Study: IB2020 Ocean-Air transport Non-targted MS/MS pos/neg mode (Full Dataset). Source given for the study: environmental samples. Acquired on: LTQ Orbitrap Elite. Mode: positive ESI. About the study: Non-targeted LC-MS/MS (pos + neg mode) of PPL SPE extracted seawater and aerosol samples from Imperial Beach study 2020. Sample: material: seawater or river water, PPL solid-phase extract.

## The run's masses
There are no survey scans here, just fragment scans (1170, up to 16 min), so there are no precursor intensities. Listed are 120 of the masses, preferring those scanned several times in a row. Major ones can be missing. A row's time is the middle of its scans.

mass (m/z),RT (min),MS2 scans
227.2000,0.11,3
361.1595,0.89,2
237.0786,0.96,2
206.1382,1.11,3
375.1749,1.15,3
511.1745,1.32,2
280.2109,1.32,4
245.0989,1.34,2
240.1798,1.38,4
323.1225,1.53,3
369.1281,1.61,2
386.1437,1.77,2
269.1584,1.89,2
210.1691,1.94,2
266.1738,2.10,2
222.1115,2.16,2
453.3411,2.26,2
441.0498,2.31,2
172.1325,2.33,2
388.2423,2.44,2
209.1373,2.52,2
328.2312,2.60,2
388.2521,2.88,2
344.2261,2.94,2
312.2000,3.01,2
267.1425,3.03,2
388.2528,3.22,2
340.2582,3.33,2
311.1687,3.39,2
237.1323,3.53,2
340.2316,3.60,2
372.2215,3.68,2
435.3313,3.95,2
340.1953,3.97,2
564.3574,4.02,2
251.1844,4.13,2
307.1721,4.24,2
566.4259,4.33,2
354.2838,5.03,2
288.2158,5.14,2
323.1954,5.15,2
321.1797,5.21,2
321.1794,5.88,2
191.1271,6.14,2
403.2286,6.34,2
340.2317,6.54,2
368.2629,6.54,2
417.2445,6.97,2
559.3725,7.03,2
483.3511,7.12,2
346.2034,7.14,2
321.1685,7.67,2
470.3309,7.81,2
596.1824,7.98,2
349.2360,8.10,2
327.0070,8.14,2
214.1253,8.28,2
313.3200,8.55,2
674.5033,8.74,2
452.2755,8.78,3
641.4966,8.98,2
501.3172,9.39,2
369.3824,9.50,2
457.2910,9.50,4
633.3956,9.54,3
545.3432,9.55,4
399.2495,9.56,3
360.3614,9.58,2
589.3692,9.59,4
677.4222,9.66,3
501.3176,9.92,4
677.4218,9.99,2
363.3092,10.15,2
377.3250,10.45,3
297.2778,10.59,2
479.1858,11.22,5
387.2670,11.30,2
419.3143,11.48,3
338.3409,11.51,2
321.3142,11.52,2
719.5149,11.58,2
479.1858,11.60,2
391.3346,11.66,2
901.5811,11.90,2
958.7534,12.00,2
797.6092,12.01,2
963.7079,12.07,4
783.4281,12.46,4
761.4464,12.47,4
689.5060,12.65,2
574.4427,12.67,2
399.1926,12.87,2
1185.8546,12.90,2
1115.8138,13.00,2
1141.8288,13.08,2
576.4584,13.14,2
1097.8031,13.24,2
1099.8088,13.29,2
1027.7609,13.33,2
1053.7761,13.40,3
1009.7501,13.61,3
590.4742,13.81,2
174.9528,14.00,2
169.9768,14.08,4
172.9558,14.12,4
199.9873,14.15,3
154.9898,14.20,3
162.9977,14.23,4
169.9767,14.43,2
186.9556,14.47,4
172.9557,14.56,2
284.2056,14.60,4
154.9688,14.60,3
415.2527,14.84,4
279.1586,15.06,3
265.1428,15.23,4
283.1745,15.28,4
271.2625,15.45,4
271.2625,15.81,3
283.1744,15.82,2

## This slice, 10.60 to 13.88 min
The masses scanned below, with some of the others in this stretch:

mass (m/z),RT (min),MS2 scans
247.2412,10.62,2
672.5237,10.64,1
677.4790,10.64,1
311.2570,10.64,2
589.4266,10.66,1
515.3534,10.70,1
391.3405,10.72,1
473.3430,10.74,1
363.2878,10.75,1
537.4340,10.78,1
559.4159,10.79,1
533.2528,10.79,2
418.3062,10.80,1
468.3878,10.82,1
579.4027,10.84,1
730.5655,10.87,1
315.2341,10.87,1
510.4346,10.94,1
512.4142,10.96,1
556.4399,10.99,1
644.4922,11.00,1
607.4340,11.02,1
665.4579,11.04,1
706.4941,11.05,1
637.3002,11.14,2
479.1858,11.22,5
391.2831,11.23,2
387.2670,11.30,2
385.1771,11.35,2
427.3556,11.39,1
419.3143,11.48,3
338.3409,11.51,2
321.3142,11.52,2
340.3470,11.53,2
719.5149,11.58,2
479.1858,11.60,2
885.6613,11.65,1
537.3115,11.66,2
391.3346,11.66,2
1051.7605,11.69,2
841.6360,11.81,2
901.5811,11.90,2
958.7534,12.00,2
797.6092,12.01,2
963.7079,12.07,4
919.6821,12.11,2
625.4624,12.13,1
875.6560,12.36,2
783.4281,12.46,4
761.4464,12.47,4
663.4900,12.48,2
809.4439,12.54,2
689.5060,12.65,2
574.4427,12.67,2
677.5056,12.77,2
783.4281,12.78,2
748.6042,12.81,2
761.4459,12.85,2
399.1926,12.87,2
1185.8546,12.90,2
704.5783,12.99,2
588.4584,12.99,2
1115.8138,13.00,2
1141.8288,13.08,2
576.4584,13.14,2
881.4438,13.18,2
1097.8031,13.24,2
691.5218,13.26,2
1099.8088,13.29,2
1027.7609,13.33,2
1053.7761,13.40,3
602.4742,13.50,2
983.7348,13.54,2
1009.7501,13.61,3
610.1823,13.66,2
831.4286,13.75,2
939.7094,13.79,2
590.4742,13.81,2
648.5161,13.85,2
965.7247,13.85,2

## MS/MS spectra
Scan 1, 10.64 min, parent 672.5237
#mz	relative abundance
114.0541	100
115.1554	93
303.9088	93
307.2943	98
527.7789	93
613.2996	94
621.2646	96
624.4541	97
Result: The ion is C34H74NO11+. A better scan would help confirm this.

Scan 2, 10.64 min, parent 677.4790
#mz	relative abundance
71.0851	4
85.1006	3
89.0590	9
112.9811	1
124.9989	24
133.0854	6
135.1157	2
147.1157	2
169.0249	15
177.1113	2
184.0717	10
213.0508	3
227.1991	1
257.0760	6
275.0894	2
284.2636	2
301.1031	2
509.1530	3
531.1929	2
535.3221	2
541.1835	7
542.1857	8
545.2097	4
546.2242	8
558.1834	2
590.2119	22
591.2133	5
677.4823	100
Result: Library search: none. No formula scored well. Fragments with one fitting formula: 147.1157 C11H15+, 135.1157 C10H15+, 133.0854 C6H13O3+, 89.0590 C4H9O2+, 85.1006 C6H13+, 71.0851 C5H11+. Often a marker: 133.0854 (polyethylene glycol unit), 89.0590 (polyethylene glycol unit); isomers are possible.

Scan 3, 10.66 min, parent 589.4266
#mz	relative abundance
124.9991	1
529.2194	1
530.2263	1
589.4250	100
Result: The ion is C30H62NaO9+. This ion alone may not settle the call.

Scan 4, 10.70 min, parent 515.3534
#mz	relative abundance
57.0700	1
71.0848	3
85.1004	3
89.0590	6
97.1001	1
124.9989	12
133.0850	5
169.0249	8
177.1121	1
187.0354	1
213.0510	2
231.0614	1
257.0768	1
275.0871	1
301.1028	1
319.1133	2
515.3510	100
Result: Best ion formula, uncertain: C26H52NaO8+. Estimated probability 0.51.
Assigned peaks: m/z 515.3510 C26H52NaO8+ precursor; m/z 133.0850 C6H13O3+; m/z 97.1001 C7H13+; m/z 89.0590 C4H9O2+; m/z 85.1004 C6H13+; m/z 71.0848 C5H11+; m/z 57.0700 C4H9+

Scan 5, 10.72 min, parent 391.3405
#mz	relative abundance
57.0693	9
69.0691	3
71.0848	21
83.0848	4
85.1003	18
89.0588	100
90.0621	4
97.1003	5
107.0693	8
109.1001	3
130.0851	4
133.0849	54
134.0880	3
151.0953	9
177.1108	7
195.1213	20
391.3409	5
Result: [M+H]+ of C22H46O5; a weak lead is 2-[2-[2-(2-tetradecoxyethoxy)ethoxy]ethoxy]ethanol, CCCCCCCCCCCCCCOCCOCCOCCOCCO or something close to it. Estimated probability 0.64. Class: Organooxygen compounds.
Assigned peaks: m/z 391.3409 C22H47O5+ precursor; m/z 195.1213 C8H19O5+; m/z 151.0953 C6H15O4+; m/z 107.0693 C4H11O3+; m/z 97.1003 C7H13+; m/z 85.1003 C6H13+; m/z 71.0848 C5H11+; m/z 57.0693 C4H9+

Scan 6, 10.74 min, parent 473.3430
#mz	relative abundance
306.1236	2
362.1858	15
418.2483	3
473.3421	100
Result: The ion is C24H50NaO7+. This ion alone may not settle the call.

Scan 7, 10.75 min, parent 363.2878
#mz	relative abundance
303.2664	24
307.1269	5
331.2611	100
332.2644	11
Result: Ion C23H39O3+, likely [M+H]+ of C23H38O3; structure open. Estimated probability 0.85.
Assigned peaks: m/z 331.2611 C22H35O2+ (CH4O lost); m/z 303.2664 C21H35O+ (C2H4O2 lost)

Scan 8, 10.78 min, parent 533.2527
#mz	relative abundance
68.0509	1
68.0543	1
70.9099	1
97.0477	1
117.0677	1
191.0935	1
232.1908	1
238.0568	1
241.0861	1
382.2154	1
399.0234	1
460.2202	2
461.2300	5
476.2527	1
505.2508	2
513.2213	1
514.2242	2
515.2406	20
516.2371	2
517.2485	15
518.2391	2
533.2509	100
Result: Best ion formula, uncertain: C33H33N4O3+. Estimated probability 0.66.
Possible structures for C33H32N4O3 [M+H]+ (probability): C=CC1=C(C)C2=NC1=CC1=NC(=CC3=C(C)C4=C(O)C5(O)C(=O)CCC6C(=C5C4=N3)NC(=C2)C6C)C(CC)=C1C: 14%; something else: 86%
Assigned peaks: m/z 533.2509 C33H33N4O3+ precursor; m/z 515.2406 C33H31N4O2+ (H2O lost); m/z 461.2300 C30H29N4O+ (C3H4O2 lost)

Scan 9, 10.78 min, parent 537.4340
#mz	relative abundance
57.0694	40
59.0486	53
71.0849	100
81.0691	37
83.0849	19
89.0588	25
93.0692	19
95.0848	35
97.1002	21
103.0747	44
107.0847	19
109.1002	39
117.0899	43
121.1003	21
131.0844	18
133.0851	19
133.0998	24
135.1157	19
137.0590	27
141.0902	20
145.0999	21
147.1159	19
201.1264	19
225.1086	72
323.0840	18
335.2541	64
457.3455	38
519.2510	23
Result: Ion C29H61O8+, likely [M+H]+ of C29H60O8; structure open. Estimated probability 0.78. Class: Organooxygen compounds. A better scan would help confirm this.
Possible structures for C29H60O8 [M+H]+ (probability): CCCCCCCCOCC(C)OCC(C)OCC(C)OCC(C)OCC(C)OCC(C)OCC(C)O (in silico): 10%; something else: 90%
Assigned peaks: m/z 201.1264 C14H17O+; m/z 147.1159 C11H15+; m/z 145.0999 C11H13+; m/z 141.0902 C8H13O2+; m/z 137.0590 C8H9O2+; m/z 135.1157 C10H15+; m/z 133.0998 C10H13+; m/z 131.0844 C10H11+; m/z 121.1003 C9H13+; m/z 117.0899 C6H13O2+; m/z 109.1002 C8H13+; m/z 107.0847 C8H11+; m/z 103.0747 C5H11O2+; m/z 97.1002 C7H13+; m/z 95.0848 C7H11+; m/z 93.0692 C7H9+; m/z 83.0849 C6H11+; m/z 81.0691 C6H9+; m/z 71.0849 C5H11+; m/z 59.0486 C3H7O+; m/z 57.0694 C4H9+

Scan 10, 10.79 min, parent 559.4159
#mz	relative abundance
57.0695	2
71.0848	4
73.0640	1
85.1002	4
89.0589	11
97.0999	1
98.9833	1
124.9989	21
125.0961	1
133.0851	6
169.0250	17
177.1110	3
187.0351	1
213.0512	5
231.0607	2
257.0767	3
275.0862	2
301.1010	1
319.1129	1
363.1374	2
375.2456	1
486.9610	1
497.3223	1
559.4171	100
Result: Comes out with scan 9, and together they fit one molecule, C29H60O8, as [M+H]+ there and [M+Na]+ here. [M+Na]+ of C29H60O8; a weak lead is CCCCCCCCCCCCOCCOCCOCCOCCOCCCCCOCCOCCO or something close to it. This ion alone may not settle the call. Estimated probability 0.51.
Assigned peaks: m/z 559.4171 C29H60NaO8+ precursor; m/z 125.0961 C8H13O+; m/z 97.0999 C7H13+; m/z 85.1002 C6H13+; m/z 73.0640 C4H9O+; m/z 71.0848 C5H11+; m/z 57.0695 C4H9+

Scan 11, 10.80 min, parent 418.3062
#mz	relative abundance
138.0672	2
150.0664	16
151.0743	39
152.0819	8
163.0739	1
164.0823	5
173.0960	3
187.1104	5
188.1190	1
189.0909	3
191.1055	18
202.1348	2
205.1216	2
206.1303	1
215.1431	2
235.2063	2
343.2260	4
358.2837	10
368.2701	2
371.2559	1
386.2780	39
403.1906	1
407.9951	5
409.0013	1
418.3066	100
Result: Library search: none. Formula candidates: C22H45NO4P+, score 0.26. Precursor loses CH4O to 386.2780, C2H4O2 to 358.2837. Fragments with one fitting formula: 151.0743 C9H11O2+.

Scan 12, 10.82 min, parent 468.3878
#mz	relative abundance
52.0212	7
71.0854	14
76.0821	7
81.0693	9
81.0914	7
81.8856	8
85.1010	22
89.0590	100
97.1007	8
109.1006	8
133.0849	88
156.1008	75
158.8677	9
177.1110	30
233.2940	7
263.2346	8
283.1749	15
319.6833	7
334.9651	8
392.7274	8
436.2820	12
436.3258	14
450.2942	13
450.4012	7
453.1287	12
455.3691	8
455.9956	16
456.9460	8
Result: Best ion formula, uncertain: C24H54NO7+. Estimated probability 0.76. Class: Organooxygen compounds. A better scan would help confirm this.
Assigned peaks: m/z 156.1008 C8H14NO2+; m/z 109.1006 C8H13+; m/z 97.1007 C7H13+; m/z 85.1010 C6H13+; m/z 81.0693 C6H9+; m/z 71.0854 C5H11+

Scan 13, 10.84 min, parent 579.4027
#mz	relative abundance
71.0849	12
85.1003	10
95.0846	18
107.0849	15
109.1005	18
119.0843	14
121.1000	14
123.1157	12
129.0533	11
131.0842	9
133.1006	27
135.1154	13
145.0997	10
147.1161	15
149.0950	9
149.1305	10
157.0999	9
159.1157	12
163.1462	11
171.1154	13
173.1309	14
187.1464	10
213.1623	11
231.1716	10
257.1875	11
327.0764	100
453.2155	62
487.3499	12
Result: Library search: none. No formula scored well. Fragments with one fitting formula: 173.1309 C13H17+, 171.1154 C13H15+, 159.1157 C12H15+, 157.0999 C12H13+, 149.0950 C10H13O+, 147.1161 C11H15+, 145.0997 C11H13+, 135.1154 C10H15+, 133.1006 C10H13+, 131.0842 C10H11+, 129.0533 C6H9O3+, 123.1157 C9H15+, 121.1000 C9H13+, 119.0843 C9H11+, 109.1005 C8H13+, 107.0849 C8H11+, 95.0846 C7H11+, 85.1003 C6H13+, 71.0849 C5H11+.

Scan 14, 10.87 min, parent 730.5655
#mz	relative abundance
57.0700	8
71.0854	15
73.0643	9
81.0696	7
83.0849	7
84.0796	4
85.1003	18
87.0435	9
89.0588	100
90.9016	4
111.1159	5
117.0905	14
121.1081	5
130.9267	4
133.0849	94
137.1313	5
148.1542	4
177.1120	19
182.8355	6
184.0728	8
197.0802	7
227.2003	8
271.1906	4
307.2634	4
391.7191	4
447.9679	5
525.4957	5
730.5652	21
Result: [M+NH4]+ of C37H76O12; a weak lead is CCCCCCCCCCCCCCCOCCOCCOCCOCCOCCOCCOCCOCCOCCOCCOCCO or something close to it. Estimated probability 0.51. Class: Organooxygen compounds.
Assigned peaks: m/z 730.5652 C37H80NO12+ precursor; m/z 197.0802 C10H13O4+; m/z 137.1313 C10H17+; m/z 133.0849 C6H13O3+; m/z 117.0905 C6H13O2+; m/z 111.1159 C8H15+; m/z 89.0588 C4H9O2+; m/z 87.0435 C4H7O2+; m/z 85.1003 C6H13+; m/z 83.0849 C6H11+; m/z 81.0696 C6H9+; m/z 73.0643 C4H9O+; m/z 71.0854 C5H11+; m/z 57.0700 C4H9+

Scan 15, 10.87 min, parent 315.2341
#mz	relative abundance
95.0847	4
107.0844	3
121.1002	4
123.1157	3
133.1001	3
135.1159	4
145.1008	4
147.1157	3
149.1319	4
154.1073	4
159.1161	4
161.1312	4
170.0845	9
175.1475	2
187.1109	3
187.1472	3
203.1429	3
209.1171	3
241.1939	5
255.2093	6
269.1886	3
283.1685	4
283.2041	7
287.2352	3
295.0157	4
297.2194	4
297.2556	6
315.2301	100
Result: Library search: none. No formula scored well. Fragments with one fitting formula: 123.1157 C9H15+, 107.0844 C8H11+, 95.0847 C7H11+.

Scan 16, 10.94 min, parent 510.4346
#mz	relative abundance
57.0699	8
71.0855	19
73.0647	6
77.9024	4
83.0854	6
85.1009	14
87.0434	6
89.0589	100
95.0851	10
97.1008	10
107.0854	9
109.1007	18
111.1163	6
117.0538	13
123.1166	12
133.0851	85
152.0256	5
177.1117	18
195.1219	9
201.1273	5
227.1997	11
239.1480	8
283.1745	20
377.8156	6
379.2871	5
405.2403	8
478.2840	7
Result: [M+NH4]+ of C27H56O7; a weak lead is CCCCCCCCCCCCCCCOCCOCCOCCOCCOCCOCCO or something close to it. Estimated probability 0.61. Class: Organooxygen compounds.
Assigned peaks: m/z 239.1480 C10H23O6+; m/z 227.1997 C14H27O2+; m/z 195.1219 C8H19O5+; m/z 123.1166 C9H15+; m/z 117.0538 C5H9O3+; m/z 111.1163 C8H15+; m/z 109.1007 C8H13+; m/z 107.0854 C8H11+; m/z 97.1008 C7H13+; m/z 95.0851 C7H11+; m/z 87.0434 C4H7O2+; m/z 85.1009 C6H13+; m/z 83.0854 C6H11+; m/z 73.0647 C4H9O+; m/z 71.0855 C5H11+; m/z 57.0699 C4H9+

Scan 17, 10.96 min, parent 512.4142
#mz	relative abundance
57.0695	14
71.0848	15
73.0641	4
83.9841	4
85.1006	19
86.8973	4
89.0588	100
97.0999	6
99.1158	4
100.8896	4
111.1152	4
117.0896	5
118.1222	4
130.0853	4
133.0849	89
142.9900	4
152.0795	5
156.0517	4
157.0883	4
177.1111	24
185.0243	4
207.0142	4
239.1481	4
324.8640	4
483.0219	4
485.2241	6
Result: Ion C26H58NO8+, likely [M+NH4]+ of C26H54O8; structure open. Estimated probability 0.90.
Possible structures for C26H54O8 [M+NH4]+ (probability): Dodecylheptaglycol, CCCCCCCCCCCCOCCOCCOCCOCCOCCOCCOCCO: 32%; CCCCCCCCCCC(C)OCCOCCOCCOCCOCCOCCOCCO (in silico): 4%; something else: 64%
Assigned peaks: m/z 177.1111 C8H17O4+; m/z 133.0849 C6H13O3+; m/z 117.0896 C6H13O2+; m/z 99.1158 C7H15+; m/z 97.0999 C7H13+; m/z 89.0588 C4H9O2+; m/z 85.1006 C6H13+; m/z 73.0641 C4H9O+; m/z 71.0848 C5H11+; m/z 57.0695 C4H9+

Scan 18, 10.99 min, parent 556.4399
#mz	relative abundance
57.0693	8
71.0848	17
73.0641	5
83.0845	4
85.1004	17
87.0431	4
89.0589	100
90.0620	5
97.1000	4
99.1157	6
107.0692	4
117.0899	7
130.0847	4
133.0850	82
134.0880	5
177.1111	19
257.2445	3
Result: [M+NH4]+ of C28H58O9; probably Octaethylene glycol monododecyl ether, CCCCCCCCCCCCOCCOCCOCCOCCOCCOCCOCCOCCO or a near isomer. Estimated probability 0.73.
Assigned peaks: m/z 177.1111 C8H17O4+; m/z 133.0850 C6H13O3+; m/z 117.0899 C6H13O2+; m/z 99.1157 C7H15+; m/z 97.1000 C7H13+; m/z 89.0589 C4H9O2+; m/z 87.0431 C4H7O2+; m/z 85.1004 C6H13+; m/z 73.0641 C4H9O+; m/z 71.0848 C5H11+; m/z 57.0693 C4H9+

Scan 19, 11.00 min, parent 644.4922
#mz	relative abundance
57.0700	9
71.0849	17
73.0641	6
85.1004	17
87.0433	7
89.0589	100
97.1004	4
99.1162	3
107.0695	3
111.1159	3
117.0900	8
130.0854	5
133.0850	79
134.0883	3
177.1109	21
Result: [M+NH4]+ of C32H66O11; a weak lead is CCCCCCCCCCCCOCCOCCOCCOCCOCCOCCOCCOCCOCCOCCO or something close to it. Estimated probability 0.53.
Assigned peaks: m/z 177.1109 C8H17O4+; m/z 133.0850 C6H13O3+; m/z 117.0900 C6H13O2+; m/z 89.0589 C4H9O2+; m/z 87.0433 C4H7O2+; m/z 85.1004 C6H13+; m/z 73.0641 C4H9O+; m/z 71.0849 C5H11+; m/z 57.0700 C4H9+

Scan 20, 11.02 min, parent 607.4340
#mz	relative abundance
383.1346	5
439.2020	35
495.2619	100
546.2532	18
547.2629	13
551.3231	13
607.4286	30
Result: Best ion formula, uncertain: C39H59O5+. A better scan would help confirm this.

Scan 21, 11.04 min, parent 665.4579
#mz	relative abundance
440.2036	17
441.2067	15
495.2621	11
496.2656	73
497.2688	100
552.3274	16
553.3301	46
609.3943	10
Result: Best ion formula, uncertain: C42H64O4P+. What was isolated is the M+2 isotope of that ion.

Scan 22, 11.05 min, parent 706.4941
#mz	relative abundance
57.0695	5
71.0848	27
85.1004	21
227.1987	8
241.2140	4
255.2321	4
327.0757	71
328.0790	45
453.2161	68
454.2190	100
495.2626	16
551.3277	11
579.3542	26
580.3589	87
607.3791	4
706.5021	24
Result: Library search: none. No formula scored well. Fragments with one fitting formula: 85.1004 C6H13+, 71.0848 C5H11+, 57.0695 C4H9+.

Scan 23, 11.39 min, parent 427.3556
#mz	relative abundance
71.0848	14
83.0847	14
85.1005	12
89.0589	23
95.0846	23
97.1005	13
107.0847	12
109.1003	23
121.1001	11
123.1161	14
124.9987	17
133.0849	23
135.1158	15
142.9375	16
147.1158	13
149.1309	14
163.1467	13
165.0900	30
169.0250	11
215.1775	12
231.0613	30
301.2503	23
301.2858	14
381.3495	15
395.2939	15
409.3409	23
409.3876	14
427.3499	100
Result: Best ion formula, uncertain: C29H47O2+. Estimated probability 0.83.
Assigned peaks: m/z 427.3499 C29H47O2+ precursor; m/z 381.3495 C28H45+ (CH2O2 lost); m/z 301.2858 C22H37+; m/z 301.2503 C21H33O+; m/z 215.1775 C16H23+; m/z 165.0900 C10H13O2+; m/z 163.1467 C12H19+; m/z 149.1309 C11H17+; m/z 147.1158 C11H15+; m/z 135.1158 C10H15+; m/z 123.1161 C9H15+; m/z 121.1001 C9H13+; m/z 109.1003 C8H13+; m/z 107.0847 C8H11+; m/z 97.1005 C7H13+; m/z 95.0846 C7H11+; m/z 85.1005 C6H13+; m/z 83.0847 C6H11+; m/z 71.0848 C5H11+

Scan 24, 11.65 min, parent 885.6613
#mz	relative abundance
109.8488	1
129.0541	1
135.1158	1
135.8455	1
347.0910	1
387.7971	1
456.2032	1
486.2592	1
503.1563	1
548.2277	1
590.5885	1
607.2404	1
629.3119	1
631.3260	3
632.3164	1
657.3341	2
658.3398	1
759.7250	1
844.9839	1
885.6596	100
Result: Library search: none. No formula scored well. Fragments with one fitting formula: 135.1158 C10H15+, 129.0541 C6H9O3+.

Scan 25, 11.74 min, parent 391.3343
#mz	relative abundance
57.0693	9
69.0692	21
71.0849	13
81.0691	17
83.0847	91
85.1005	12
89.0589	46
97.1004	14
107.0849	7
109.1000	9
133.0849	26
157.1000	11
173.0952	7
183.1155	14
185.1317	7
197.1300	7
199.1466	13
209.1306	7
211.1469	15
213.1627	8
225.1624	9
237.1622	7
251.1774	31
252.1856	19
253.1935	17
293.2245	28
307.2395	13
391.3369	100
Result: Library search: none. No formula scored well. Fragments with one fitting formula: 157.1000 C12H13+, 133.0849 C6H13O3+, 109.1000 C8H13+, 107.0849 C8H11+, 97.1004 C7H13+, 89.0589 C4H9O2+, 85.1005 C6H13+, 83.0847 C6H11+, 81.0691 C6H9+, 71.0849 C5H11+, 69.0692 C5H9+, 57.0693 C4H9+. Often a marker: 133.0849 (polyethylene glycol unit), 89.0589 (polyethylene glycol unit); isomers are possible.

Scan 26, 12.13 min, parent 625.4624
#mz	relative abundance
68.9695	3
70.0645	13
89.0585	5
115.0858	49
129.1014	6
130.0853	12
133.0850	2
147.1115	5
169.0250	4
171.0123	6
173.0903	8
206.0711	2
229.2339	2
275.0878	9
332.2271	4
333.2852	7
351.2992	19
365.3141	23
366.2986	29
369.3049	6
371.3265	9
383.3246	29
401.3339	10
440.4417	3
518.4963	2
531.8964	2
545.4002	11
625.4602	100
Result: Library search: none. No formula scored well. Fragments with one fitting formula: 173.0903 C7H13N2O3+, 147.1115 C6H15N2O2+, 130.0853 C6H12NO2+, 129.1014 C6H13N2O+, 115.0858 C5H11N2O+, 70.0645 C4H8N+. Often a marker: 70.0645 (proline immonium); isomers are possible.

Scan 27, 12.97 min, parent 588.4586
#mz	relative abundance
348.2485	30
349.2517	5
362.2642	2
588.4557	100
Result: Ion C34H63NNaO5+, likely [M+Na]+ of C34H63NO5; structure open. Estimated probability 0.98. Class: Carboxylic acids and derivatives.
Assigned peaks: m/z 588.4557 C34H63NNaO5+ precursor; m/z 362.2642 C20H37NNaO3+; m/z 348.2485 C19H35NNaO3+

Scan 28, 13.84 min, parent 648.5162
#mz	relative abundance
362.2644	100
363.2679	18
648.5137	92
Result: Best ion formula, uncertain: C37H71NNaO6+. Estimated probability 0.52.
Assigned peaks: m/z 648.5137 C37H71NNaO6+ precursor; m/z 362.2644 C20H37NNaO3+

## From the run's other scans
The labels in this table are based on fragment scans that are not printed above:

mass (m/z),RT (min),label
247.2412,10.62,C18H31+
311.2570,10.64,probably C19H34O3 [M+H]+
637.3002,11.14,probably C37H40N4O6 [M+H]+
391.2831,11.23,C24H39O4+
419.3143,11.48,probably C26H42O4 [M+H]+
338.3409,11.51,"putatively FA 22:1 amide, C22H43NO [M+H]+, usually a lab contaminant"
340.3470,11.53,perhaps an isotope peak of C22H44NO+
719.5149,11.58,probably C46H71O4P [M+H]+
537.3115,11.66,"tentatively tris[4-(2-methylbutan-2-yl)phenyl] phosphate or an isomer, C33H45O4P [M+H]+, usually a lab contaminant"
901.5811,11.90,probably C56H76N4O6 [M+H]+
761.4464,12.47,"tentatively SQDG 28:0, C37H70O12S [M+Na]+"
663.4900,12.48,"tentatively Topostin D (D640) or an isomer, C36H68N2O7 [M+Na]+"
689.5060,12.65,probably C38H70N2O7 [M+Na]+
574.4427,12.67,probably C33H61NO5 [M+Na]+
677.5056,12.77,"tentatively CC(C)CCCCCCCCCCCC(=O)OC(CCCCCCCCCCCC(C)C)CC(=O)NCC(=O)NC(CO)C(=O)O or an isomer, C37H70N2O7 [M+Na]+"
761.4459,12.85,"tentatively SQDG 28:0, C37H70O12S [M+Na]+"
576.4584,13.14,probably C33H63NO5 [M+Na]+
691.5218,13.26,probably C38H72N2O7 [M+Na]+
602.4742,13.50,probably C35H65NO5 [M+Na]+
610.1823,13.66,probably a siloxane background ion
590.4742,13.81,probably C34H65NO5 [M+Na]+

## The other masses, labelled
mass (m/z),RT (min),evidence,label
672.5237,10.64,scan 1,probably C34H74NO11+
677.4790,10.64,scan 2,unlabelled
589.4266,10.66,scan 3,probably C30H62NaO9+
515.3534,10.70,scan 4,tentatively C26H52NaO8+
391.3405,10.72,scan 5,"tentatively 2-[2-[2-(2-tetradecoxyethoxy)ethoxy]ethoxy]ethanol or an isomer, C22H46O5 [M+H]+, usually a lab contaminant"
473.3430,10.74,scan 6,probably C24H50NaO7+
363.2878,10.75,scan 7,probably C23H38O3 [M+H]+
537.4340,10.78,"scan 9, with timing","probably [M+H]+ of the molecule that gives 559.4159 (tentatively CCCCCCCCCCCCOCCOCCOCCOCCOCCCCCOCCOCCO or an isomer), usually a lab contaminant"
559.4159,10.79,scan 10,"tentatively CCCCCCCCCCCCOCCOCCOCCOCCOCCCCCOCCOCCO or an isomer, C29H60O8 [M+Na]+, usually a lab contaminant"
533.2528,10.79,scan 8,tentatively C33H33N4O3+
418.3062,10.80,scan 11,unlabelled
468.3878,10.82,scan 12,"tentatively C24H54NO7+, in a PEG-type series, so probably a contaminant"
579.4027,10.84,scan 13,unlabelled
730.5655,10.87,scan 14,"tentatively CCCCCCCCCCCCCCCOCCOCCOCCOCCOCCOCCOCCOCCOCCOCCOCCO or an isomer, C37H76O12 [M+NH4]+, usually a lab contaminant"
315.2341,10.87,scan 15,unlabelled
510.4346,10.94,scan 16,"tentatively CCCCCCCCCCCCCCCOCCOCCOCCOCCOCCOCCO or an isomer, C27H56O7 [M+NH4]+, usually a lab contaminant"
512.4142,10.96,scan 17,"probably C26H54O8 [M+NH4]+, in a PEG-type series, so probably a contaminant"
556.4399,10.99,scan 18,"likely Octaethylene glycol monododecyl ether or an isomer, C28H58O9 [M+NH4]+, usually a lab contaminant"
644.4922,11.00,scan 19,"tentatively CCCCCCCCCCCCOCCOCCOCCOCCOCCOCCOCCOCCOCCOCCO or an isomer, C32H66O11 [M+NH4]+, usually a lab contaminant"
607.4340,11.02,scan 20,tentatively C39H59O5+
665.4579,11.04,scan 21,perhaps an isotope peak of C42H64O4P+
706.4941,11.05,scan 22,unlabelled
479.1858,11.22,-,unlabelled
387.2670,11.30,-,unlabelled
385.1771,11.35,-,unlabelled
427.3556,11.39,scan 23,tentatively C29H47O2+
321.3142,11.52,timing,"probably [M+H-NH3]+ of the molecule that gives 338.3409 (putatively FA 22:1 amide), usually a lab contaminant"
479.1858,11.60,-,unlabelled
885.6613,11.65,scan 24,unlabelled
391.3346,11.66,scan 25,unlabelled
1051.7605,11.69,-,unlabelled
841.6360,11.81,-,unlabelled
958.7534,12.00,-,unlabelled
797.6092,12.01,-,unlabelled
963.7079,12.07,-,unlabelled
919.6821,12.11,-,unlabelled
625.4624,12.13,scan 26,unlabelled
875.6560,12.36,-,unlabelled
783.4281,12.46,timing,probably [M+2Na-H]+ of the molecule that gives 761.4464 (tentatively SQDG 28:0)
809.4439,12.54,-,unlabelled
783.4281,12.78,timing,probably [M+2Na-H]+ of the molecule that gives 761.4459 (tentatively SQDG 28:0)
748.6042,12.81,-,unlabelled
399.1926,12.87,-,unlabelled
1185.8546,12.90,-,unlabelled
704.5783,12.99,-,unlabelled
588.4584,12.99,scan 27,probably C34H63NO5 [M+Na]+
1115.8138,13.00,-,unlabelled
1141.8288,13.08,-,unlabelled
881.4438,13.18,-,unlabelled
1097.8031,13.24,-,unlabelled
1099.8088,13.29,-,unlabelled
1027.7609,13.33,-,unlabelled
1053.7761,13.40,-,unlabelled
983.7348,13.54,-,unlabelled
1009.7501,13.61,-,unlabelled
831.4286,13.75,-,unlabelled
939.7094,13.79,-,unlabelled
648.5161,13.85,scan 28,tentatively C37H71NNaO6+
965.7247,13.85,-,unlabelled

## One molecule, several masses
- At 10.79 min, 2 masses probably come from one molecule, tentatively CCCCCCCCCCCCOCCOCCOCCOCCOCCCCCOCCOCCO or an isomer (C29H60O8), usually a lab contaminant: 559.4159 [M+Na]+ and 537.4340 [M+H]+.
- At 11.51 min, 2 masses probably come from one molecule, putatively FA 22:1 amide (C22H43NO), usually a lab contaminant: 338.3409 [M+H]+ and 321.3142 [M+H-NH3]+.
- At 12.47 min, 2 masses probably come from one molecule, tentatively SQDG 28:0 (C37H70O12S): 761.4464 [M+Na]+ and 783.4281 [M+2Na-H]+.
- At 12.85 min, 2 masses probably come from one molecule, tentatively SQDG 28:0 (C37H70O12S): 761.4459 [M+Na]+ and 783.4281 [M+2Na-H]+.